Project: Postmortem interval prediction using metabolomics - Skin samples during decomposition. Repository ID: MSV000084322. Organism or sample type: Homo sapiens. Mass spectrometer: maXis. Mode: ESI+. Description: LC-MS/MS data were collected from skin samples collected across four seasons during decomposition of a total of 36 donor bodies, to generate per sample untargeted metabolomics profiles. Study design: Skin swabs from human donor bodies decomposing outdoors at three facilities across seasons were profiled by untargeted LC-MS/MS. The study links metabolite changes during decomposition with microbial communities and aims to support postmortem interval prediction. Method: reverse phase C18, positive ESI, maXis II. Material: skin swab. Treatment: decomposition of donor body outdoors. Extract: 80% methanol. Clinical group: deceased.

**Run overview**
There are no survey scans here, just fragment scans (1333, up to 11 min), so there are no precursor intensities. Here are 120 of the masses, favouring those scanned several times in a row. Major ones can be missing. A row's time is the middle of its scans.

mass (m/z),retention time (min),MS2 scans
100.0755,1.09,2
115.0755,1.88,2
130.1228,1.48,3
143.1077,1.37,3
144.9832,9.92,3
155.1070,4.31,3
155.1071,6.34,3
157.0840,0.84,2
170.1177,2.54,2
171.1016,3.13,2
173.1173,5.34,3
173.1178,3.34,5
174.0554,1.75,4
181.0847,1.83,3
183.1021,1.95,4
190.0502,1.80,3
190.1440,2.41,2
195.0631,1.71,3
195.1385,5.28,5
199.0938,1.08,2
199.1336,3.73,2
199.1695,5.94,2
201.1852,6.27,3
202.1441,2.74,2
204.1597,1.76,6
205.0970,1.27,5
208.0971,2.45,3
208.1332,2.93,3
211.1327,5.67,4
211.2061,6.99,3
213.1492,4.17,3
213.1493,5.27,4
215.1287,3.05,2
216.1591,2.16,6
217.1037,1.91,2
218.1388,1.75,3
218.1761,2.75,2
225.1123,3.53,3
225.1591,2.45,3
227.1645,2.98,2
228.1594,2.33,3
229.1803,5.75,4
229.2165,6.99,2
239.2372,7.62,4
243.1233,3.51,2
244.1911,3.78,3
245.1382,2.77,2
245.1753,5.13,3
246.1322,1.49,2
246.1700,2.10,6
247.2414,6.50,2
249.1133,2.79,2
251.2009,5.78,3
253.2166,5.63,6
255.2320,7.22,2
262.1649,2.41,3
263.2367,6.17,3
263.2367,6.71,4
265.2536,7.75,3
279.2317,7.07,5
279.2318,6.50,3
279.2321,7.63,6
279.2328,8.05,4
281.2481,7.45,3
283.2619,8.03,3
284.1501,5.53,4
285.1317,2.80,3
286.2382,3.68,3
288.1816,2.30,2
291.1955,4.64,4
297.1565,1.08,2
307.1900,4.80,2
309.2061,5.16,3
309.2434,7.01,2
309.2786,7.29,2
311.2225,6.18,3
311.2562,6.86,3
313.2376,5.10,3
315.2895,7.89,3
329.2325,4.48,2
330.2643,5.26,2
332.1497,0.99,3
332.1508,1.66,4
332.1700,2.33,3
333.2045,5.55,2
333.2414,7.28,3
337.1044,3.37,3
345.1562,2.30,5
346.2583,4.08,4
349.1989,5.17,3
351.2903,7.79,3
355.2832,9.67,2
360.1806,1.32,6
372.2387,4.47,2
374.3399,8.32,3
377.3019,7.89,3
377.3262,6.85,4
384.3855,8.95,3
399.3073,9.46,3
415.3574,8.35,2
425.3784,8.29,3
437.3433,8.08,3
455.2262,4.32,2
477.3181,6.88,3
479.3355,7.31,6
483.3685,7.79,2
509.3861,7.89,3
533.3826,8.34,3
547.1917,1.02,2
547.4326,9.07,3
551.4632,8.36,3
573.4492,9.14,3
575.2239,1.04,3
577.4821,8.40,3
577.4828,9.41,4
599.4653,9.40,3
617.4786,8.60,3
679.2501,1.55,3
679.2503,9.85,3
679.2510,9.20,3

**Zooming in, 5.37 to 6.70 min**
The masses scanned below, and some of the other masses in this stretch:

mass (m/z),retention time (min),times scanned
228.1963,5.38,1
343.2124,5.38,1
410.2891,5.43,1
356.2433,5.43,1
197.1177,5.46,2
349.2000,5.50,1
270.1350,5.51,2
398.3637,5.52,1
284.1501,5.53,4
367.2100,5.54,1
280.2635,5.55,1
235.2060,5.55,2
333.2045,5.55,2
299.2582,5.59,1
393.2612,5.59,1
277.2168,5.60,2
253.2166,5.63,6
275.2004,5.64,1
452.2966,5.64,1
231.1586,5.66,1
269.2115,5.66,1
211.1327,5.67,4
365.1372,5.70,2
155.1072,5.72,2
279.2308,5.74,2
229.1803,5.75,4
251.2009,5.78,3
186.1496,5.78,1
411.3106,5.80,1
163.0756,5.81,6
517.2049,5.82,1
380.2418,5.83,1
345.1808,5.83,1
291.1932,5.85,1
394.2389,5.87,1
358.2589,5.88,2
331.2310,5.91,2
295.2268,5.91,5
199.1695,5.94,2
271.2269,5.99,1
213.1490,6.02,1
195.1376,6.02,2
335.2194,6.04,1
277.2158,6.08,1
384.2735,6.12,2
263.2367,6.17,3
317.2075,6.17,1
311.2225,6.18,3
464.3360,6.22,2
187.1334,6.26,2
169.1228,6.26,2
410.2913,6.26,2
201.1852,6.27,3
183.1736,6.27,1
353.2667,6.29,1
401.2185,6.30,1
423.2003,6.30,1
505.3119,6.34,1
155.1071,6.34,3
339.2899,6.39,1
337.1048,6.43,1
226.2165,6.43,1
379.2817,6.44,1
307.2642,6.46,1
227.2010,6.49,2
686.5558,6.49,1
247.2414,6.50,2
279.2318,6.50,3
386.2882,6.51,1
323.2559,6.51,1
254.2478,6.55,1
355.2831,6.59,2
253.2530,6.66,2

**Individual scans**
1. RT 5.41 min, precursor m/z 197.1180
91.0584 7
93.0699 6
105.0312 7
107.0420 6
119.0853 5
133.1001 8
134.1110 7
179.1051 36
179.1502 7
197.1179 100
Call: Ion C11H17O3+, likely [M+H]+ of C11H16O3; structure open. Estimated probability 0.95.
Peaks:
m/z 197.1179 C11H17O3+ (precursor)
m/z 179.1051 C11H15O2+ loss of H2O
m/z 133.1001 C10H13+ loss of CH2O2 + H2O
m/z 119.0853 C9H11+ loss of C2H6O3
m/z 93.0699 C7H9+
Candidates for C11H16O3 [M+H]+, with the chance of each:
Loliolide, CC1(C)CC(O)CC2(C)OC(=O)C=C12, p=0.45
CC1=CC(=O)C2(C)CC(O)CC2(C)O1, p=0.04
not listed, p=0.51

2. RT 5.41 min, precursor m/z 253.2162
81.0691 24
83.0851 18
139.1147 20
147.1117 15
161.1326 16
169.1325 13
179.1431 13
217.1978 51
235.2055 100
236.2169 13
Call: The ion is C16H29O2+. Estimated probability 0.96.
Peaks:
m/z 235.2055 C16H27O+ loss of H2O
m/z 179.1431 C12H19O+ loss of C4H10O
m/z 83.0851 C6H11+
m/z 81.0691 C6H9+

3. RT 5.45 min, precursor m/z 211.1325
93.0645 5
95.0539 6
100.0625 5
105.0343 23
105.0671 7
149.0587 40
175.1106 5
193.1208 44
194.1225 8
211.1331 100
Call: The ion is C12H19O3+. Estimated probability 0.92.
Peaks:
m/z 211.1331 C12H19O3+ (precursor)
m/z 193.1208 C12H17O2+ loss of H2O
m/z 175.1106 C12H15O+ loss of 2 H2O
m/z 149.0587 C9H9O2+
m/z 105.0343 C7H5O+

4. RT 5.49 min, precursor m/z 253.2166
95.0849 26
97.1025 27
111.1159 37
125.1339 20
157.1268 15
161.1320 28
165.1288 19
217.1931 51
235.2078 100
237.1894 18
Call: The ion is C16H29O2+. Estimated probability 0.99.
Peaks:
m/z 235.2078 C16H27O+ loss of H2O
m/z 217.1931 C16H25+ loss of 2 H2O
m/z 165.1288 C11H17O+ loss of C5H12O
m/z 125.1339 C9H17+
m/z 111.1159 C8H15+
m/z 97.1025 C7H13+
m/z 95.0849 C7H11+

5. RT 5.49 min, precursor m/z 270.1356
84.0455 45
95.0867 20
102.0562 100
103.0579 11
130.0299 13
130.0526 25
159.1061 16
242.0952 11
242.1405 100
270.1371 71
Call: Precursor loses CO to 242.1405. Small ions: 102.0562 C4H8NO2+, 95.0867 C7H11+, 84.0455 C4H6NO+.

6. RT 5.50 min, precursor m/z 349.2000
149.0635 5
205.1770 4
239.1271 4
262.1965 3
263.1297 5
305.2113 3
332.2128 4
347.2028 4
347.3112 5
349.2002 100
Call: Ion formula probably C18H30NaO5+. This ion alone may not settle the call.

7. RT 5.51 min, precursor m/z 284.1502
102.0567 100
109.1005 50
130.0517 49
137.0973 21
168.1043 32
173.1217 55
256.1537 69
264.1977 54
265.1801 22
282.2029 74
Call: Small ions: 102.0567 C4H8NO2+.

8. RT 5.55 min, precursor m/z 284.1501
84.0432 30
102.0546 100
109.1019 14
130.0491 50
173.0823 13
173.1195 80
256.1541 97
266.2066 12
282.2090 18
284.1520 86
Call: Ranked ion formulas (unconfirmed): C14H22NO5+ 0.26. Precursor loses CO to 256.1541. Small ions: 109.1019 C8H13+, 102.0546 C4H8NO2+.

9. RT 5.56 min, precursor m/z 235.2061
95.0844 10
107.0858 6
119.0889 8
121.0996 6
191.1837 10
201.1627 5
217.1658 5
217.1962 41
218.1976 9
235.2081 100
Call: Ion formula probably C16H27O+. Estimated probability 0.81.
Peaks:
m/z 235.2081 C16H27O+ (precursor)
m/z 217.1962 C16H25+ loss of H2O
m/z 201.1627 C15H21+
m/z 121.0996 C9H13+
m/z 107.0858 C8H11+
m/z 95.0844 C7H11+

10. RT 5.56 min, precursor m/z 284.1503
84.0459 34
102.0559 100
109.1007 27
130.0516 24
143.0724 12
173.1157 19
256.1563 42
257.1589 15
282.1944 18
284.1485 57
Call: Ranked ion formulas (unconfirmed): C14H22NO5+ 0.49. Precursor loses CO to 256.1563. Small ions: 102.0559 C4H8NO2+, 84.0459 C4H6NO+.

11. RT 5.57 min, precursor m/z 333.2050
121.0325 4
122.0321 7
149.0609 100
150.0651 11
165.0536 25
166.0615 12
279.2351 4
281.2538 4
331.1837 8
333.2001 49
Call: Ion formula probably C20H29O4+. This scan alone may not settle the call. Estimated probability 0.76.
Peaks:
m/z 165.0536 C9H9O3+
m/z 149.0609 C9H9O2+

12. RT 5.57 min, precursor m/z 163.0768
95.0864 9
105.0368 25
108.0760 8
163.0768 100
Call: The ion is C10H11O2+. This scan alone may not settle the call.

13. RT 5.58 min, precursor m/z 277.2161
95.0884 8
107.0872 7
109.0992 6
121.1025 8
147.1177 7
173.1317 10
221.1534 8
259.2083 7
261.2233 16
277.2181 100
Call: The ion is C18H29O2+.

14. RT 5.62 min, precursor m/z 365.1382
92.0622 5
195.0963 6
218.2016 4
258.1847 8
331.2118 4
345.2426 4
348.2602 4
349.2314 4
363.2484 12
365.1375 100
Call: Ion formula probably C20H22NaO5+. This ion alone may not settle the call.

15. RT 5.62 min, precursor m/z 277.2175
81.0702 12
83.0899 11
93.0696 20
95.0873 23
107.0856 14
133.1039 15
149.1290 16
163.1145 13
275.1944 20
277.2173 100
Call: Ion formula probably C18H29O2+.

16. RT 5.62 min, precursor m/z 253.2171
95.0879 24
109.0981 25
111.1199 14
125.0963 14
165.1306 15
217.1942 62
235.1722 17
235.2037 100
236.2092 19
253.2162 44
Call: Ion formula probably C16H29O2+.

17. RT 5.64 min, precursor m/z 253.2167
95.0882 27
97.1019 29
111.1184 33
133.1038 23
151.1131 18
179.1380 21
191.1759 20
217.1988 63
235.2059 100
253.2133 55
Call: The ion is C16H29O2+. Estimated probability 0.99.
Peaks:
m/z 235.2059 C16H27O+ loss of H2O
m/z 151.1131 C10H15O+
m/z 111.1184 C8H15+
m/z 97.1019 C7H13+

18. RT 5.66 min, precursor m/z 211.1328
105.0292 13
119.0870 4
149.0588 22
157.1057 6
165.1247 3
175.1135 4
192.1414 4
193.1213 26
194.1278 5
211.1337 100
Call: Ion formula probably C12H19O3+. Estimated probability 0.81.
Peaks:
m/z 211.1337 C12H19O3+ (precursor)
m/z 193.1213 C12H17O2+ loss of H2O
m/z 175.1135 C12H15O+ loss of 2 H2O
m/z 149.0588 C9H9O2+
m/z 119.0870 C9H11+ loss of C3H8O3

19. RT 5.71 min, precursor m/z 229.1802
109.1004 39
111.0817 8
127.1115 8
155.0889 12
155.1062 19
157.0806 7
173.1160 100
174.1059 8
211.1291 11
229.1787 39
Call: Ion formula probably C13H25O3+. This scan alone may not settle the call. Estimated probability 0.79.
Peaks:
m/z 229.1787 C13H25O3+ (precursor)
m/z 173.1160 C9H17O3+ loss of C4H8
m/z 155.1062 C9H15O2+ loss of C4H10O
m/z 127.1115 C8H15O+
m/z 111.0817 C7H11O+
m/z 109.1004 C8H13+

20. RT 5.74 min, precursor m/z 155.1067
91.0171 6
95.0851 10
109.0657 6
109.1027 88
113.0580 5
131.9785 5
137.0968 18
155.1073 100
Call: The ion is C9H15O2+. Estimated probability 1.00.
Peaks:
m/z 155.1073 C9H15O2+ (precursor)
m/z 137.0968 C9H13O+ loss of H2O
m/z 113.0580 C6H9O2+ loss of C3H6
m/z 109.1027 C8H13+ loss of CH2O2
m/z 109.0657 C7H9O+ loss of C2H6O
m/z 95.0851 C7H11+ loss of C2H4O2

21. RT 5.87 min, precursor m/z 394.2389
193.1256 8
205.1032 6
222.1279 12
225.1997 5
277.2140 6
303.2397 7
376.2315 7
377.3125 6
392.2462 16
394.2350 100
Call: Precursor loses H2O to 376.2315.

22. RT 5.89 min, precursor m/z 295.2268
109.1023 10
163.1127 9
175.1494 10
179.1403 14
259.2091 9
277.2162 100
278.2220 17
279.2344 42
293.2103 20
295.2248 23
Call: The ion is C18H31O3+. Estimated probability 0.99.
Peaks:
m/z 295.2248 C18H31O3+ (precursor)
m/z 277.2162 C18H29O2+ loss of H2O
m/z 175.1494 C13H19+
m/z 163.1127 C11H15O+
m/z 109.1023 C8H13+

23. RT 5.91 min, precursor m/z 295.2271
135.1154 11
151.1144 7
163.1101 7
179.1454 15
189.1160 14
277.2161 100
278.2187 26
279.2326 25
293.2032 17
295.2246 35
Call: The ion is C18H31O3+. Estimated probability 0.99.
Peaks:
m/z 295.2246 C18H31O3+ (precursor)
m/z 277.2161 C18H29O2+ loss of H2O
m/z 163.1101 C11H15O+
m/z 135.1154 C10H15+

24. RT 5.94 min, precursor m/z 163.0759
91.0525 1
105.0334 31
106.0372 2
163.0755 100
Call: The ion is C10H11O2+. Estimated probability 1.00.
Peaks:
m/z 163.0755 C10H11O2+ (precursor)
m/z 105.0334 C7H5O+ loss of C3H6O
Candidates, with the chance of each:
Allyl benzoate, C=CCOC(=O)c1ccccc1 as [M+H]+, p=0.38
Benzoylacetone, CC(=O)CC(=O)c1ccccc1 as [M+H]+, p=0.11
3-hydroxypropyl benzoate, O=C(OCCCO)c1ccccc1 as [M+H-H2O]+, p=0.06
not listed, p=0.45

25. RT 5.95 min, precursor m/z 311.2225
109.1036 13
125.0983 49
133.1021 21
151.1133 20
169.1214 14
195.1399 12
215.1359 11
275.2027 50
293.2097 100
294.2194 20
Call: The ion is C18H31O4+. Estimated probability 0.96.
Peaks:
m/z 293.2097 C18H29O3+ loss of H2O
m/z 275.2027 C18H27O2+ loss of 2 H2O
m/z 195.1399 C12H19O2+
m/z 169.1214 C10H17O2+
m/z 151.1133 C10H15O+
m/z 133.1021 C10H13+

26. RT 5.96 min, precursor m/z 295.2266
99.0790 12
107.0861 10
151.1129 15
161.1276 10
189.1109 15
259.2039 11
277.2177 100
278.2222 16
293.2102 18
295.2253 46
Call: The ion is C18H31O3+. Estimated probability 1.00.
Peaks:
m/z 295.2253 C18H31O3+ (precursor)
m/z 277.2177 C18H29O2+ loss of H2O
m/z 259.2039 C18H27O+ loss of 2 H2O
m/z 151.1129 C10H15O+
m/z 107.0861 C8H11+
m/z 99.0790 C6H11O+

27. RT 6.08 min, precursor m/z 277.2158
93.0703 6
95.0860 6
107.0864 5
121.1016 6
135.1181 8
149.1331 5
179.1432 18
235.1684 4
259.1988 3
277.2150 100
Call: The ion is C18H29O2+. Estimated probability 1.00.
Peaks:
m/z 277.2150 C18H29O2+ (precursor)
m/z 235.1684 C15H23O2+ loss of C3H6
m/z 179.1432 C12H19O+ loss of C6H10O
m/z 149.1331 C11H17+
m/z 135.1181 C10H15+
m/z 121.1016 C9H13+
m/z 107.0864 C8H11+
m/z 95.0860 C7H11+
m/z 93.0703 C7H9+

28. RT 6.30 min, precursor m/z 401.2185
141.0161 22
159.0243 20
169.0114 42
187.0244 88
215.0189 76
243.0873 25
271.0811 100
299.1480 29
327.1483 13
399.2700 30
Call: Ion C20H33O8+, likely [M+H]+ of C20H32O8; structure open. Estimated probability 0.94.
Peaks:
m/z 299.1480 C15H23O6+
m/z 271.0811 C12H15O7+
m/z 243.0873 C11H15O6+
m/z 215.0189 C8H7O7+
m/z 187.0244 C7H7O6+
m/z 169.0114 C7H5O5+

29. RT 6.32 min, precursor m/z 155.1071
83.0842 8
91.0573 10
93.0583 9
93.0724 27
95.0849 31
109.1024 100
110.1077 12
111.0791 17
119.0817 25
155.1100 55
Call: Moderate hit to Godecke, O=C1CC2(CCCCC2)CO1; C9H14O2 as [M+H]+. The formula is firmer than the structure.
Peaks:
m/z 109.1024 C8H13+ loss of CH2O2
m/z 95.0849 C7H11+ loss of C2H4O2

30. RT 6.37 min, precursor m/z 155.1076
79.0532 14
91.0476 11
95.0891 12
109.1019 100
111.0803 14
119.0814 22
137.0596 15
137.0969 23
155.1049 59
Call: Ion C9H15O2+, likely [M+H]+ of C9H14O2; structure open. Estimated probability 0.92.
Peaks:
m/z 155.1049 C9H15O2+ (precursor)
m/z 137.0969 C9H13O+ loss of H2O
m/z 111.0803 C7H11O+ loss of C2H4O
m/z 109.1019 C8H13+ loss of CH2O2
m/z 79.0532 C6H7+ loss of C3H8O2

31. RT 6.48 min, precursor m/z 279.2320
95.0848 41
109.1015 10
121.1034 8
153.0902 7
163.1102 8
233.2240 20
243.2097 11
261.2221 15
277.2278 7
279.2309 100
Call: The ion is C18H31O2+. Estimated probability 1.00.
Peaks:
m/z 261.2221 C18H29O+ loss of H2O
m/z 243.2097 C18H27+ loss of 2 H2O
m/z 233.2240 C17H29+ loss of CH2O2
m/z 163.1102 C11H15O+
m/z 153.0902 C9H13O2+
m/z 109.1015 C8H13+
m/z 95.0848 C7H11+

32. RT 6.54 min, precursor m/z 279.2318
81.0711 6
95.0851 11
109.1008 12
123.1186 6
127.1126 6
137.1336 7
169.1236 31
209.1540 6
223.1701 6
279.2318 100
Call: The ion is C18H31O2+. Estimated probability 1.00.
Peaks:
m/z 279.2318 C18H31O2+ (precursor)
m/z 223.1701 C14H23O2+ loss of C4H8
m/z 209.1540 C13H21O2+ loss of C5H10
m/z 169.1236 C10H17O2+
m/z 137.1336 C10H17+
m/z 127.1126 C8H15O+
m/z 123.1186 C9H15+
m/z 109.1008 C8H13+
m/z 95.0851 C7H11+
m/z 81.0711 C6H9+

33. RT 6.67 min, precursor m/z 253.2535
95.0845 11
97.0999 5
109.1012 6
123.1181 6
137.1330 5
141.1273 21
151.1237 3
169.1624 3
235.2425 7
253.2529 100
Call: The ion is C17H33O+. Estimated probability 1.00.
Peaks:
m/z 253.2529 C17H33O+ (precursor)
m/z 235.2425 C17H31+ loss of H2O
m/z 141.1273 C9H17O+
m/z 137.1330 C10H17+
m/z 123.1181 C9H15+
m/z 109.1012 C8H13+
m/z 97.0999 C7H13+
m/z 95.0845 C7H11+

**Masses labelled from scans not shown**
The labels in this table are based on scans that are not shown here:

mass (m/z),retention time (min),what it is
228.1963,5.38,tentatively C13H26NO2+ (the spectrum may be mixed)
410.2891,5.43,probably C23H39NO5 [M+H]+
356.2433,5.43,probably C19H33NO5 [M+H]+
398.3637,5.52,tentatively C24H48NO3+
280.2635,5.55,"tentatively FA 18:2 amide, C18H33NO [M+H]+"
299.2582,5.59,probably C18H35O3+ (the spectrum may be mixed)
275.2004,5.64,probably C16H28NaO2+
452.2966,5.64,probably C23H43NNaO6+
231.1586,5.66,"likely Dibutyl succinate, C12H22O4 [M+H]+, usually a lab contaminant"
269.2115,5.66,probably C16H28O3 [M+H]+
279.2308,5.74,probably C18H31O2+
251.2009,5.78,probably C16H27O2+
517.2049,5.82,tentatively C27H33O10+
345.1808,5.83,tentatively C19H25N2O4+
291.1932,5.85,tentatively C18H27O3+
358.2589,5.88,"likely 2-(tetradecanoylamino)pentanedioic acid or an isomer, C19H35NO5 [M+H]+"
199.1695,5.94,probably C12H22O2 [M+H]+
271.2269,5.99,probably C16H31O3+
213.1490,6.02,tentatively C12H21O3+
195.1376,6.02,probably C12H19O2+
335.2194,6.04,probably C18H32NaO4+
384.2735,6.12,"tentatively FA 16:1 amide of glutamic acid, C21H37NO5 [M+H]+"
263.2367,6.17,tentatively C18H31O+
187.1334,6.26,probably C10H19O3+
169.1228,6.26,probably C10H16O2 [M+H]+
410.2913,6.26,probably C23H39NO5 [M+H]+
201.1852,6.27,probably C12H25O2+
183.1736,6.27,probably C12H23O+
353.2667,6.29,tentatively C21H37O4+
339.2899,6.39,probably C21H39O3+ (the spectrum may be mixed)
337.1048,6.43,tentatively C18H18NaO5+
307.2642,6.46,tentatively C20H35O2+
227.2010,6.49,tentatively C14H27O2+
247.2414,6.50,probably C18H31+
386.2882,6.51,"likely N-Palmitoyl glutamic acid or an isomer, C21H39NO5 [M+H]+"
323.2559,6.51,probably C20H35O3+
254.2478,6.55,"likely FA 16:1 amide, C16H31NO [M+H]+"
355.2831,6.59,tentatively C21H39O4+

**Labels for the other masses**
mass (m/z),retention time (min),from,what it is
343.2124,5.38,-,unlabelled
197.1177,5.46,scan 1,probably C11H16O3 [M+H]+
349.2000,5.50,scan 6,tentatively C18H30NaO5+
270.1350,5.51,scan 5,unlabelled
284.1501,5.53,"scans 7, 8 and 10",unlabelled
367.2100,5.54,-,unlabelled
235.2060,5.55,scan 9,tentatively C16H27O+
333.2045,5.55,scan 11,tentatively C20H29O4+
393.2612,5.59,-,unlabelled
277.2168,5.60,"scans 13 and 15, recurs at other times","probably C18H29O2+ (perhaps background, or a peak's tail)"
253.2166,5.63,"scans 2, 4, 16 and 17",C16H29O2+
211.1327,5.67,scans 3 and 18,C12H19O3+
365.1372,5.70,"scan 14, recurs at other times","tentatively C20H22NaO5+ (perhaps background, or a peak's tail)"
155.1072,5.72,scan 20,C9H15O2+
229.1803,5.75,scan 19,tentatively C13H25O3+
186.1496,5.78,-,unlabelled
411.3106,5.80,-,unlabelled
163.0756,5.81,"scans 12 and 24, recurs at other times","probably C10H11O2+ (perhaps background, or a peak's tail)"
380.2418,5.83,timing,probably [M+Na]+ of the molecule that gives 358.2589 (likely 2-(tetradecanoylamino)pentanedioic acid or an isomer)
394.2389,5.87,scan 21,unlabelled
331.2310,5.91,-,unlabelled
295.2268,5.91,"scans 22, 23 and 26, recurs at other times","C18H31O3+ (perhaps background, or a peak's tail)"
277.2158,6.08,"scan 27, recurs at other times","C18H29O2+ (perhaps background, or a peak's tail)"
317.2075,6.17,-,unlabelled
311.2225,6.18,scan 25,C18H31O4+
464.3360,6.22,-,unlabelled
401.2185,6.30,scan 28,probably C20H32O8 [M+H]+
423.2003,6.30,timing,probably [M+Na]+ of the molecule that gives 401.2185 (C20H32O8)
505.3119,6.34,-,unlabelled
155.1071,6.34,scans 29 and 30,"tentatively Godecke or an isomer, C9H14O2 [M+H]+"
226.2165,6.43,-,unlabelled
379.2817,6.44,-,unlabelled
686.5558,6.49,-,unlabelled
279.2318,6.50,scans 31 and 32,C18H31O2+
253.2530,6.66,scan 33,C17H33O+

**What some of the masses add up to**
- At 5.88 min, 2 masses probably come from one molecule, likely 2-(tetradecanoylamino)pentanedioic acid or an isomer (C19H35NO5): 358.2589 [M+H]+ and 380.2418 [M+Na]+.
- At 6.30 min, 2 masses probably come from one molecule, C20H32O8: 401.2185 [M+H]+ and 423.2003 [M+Na]+.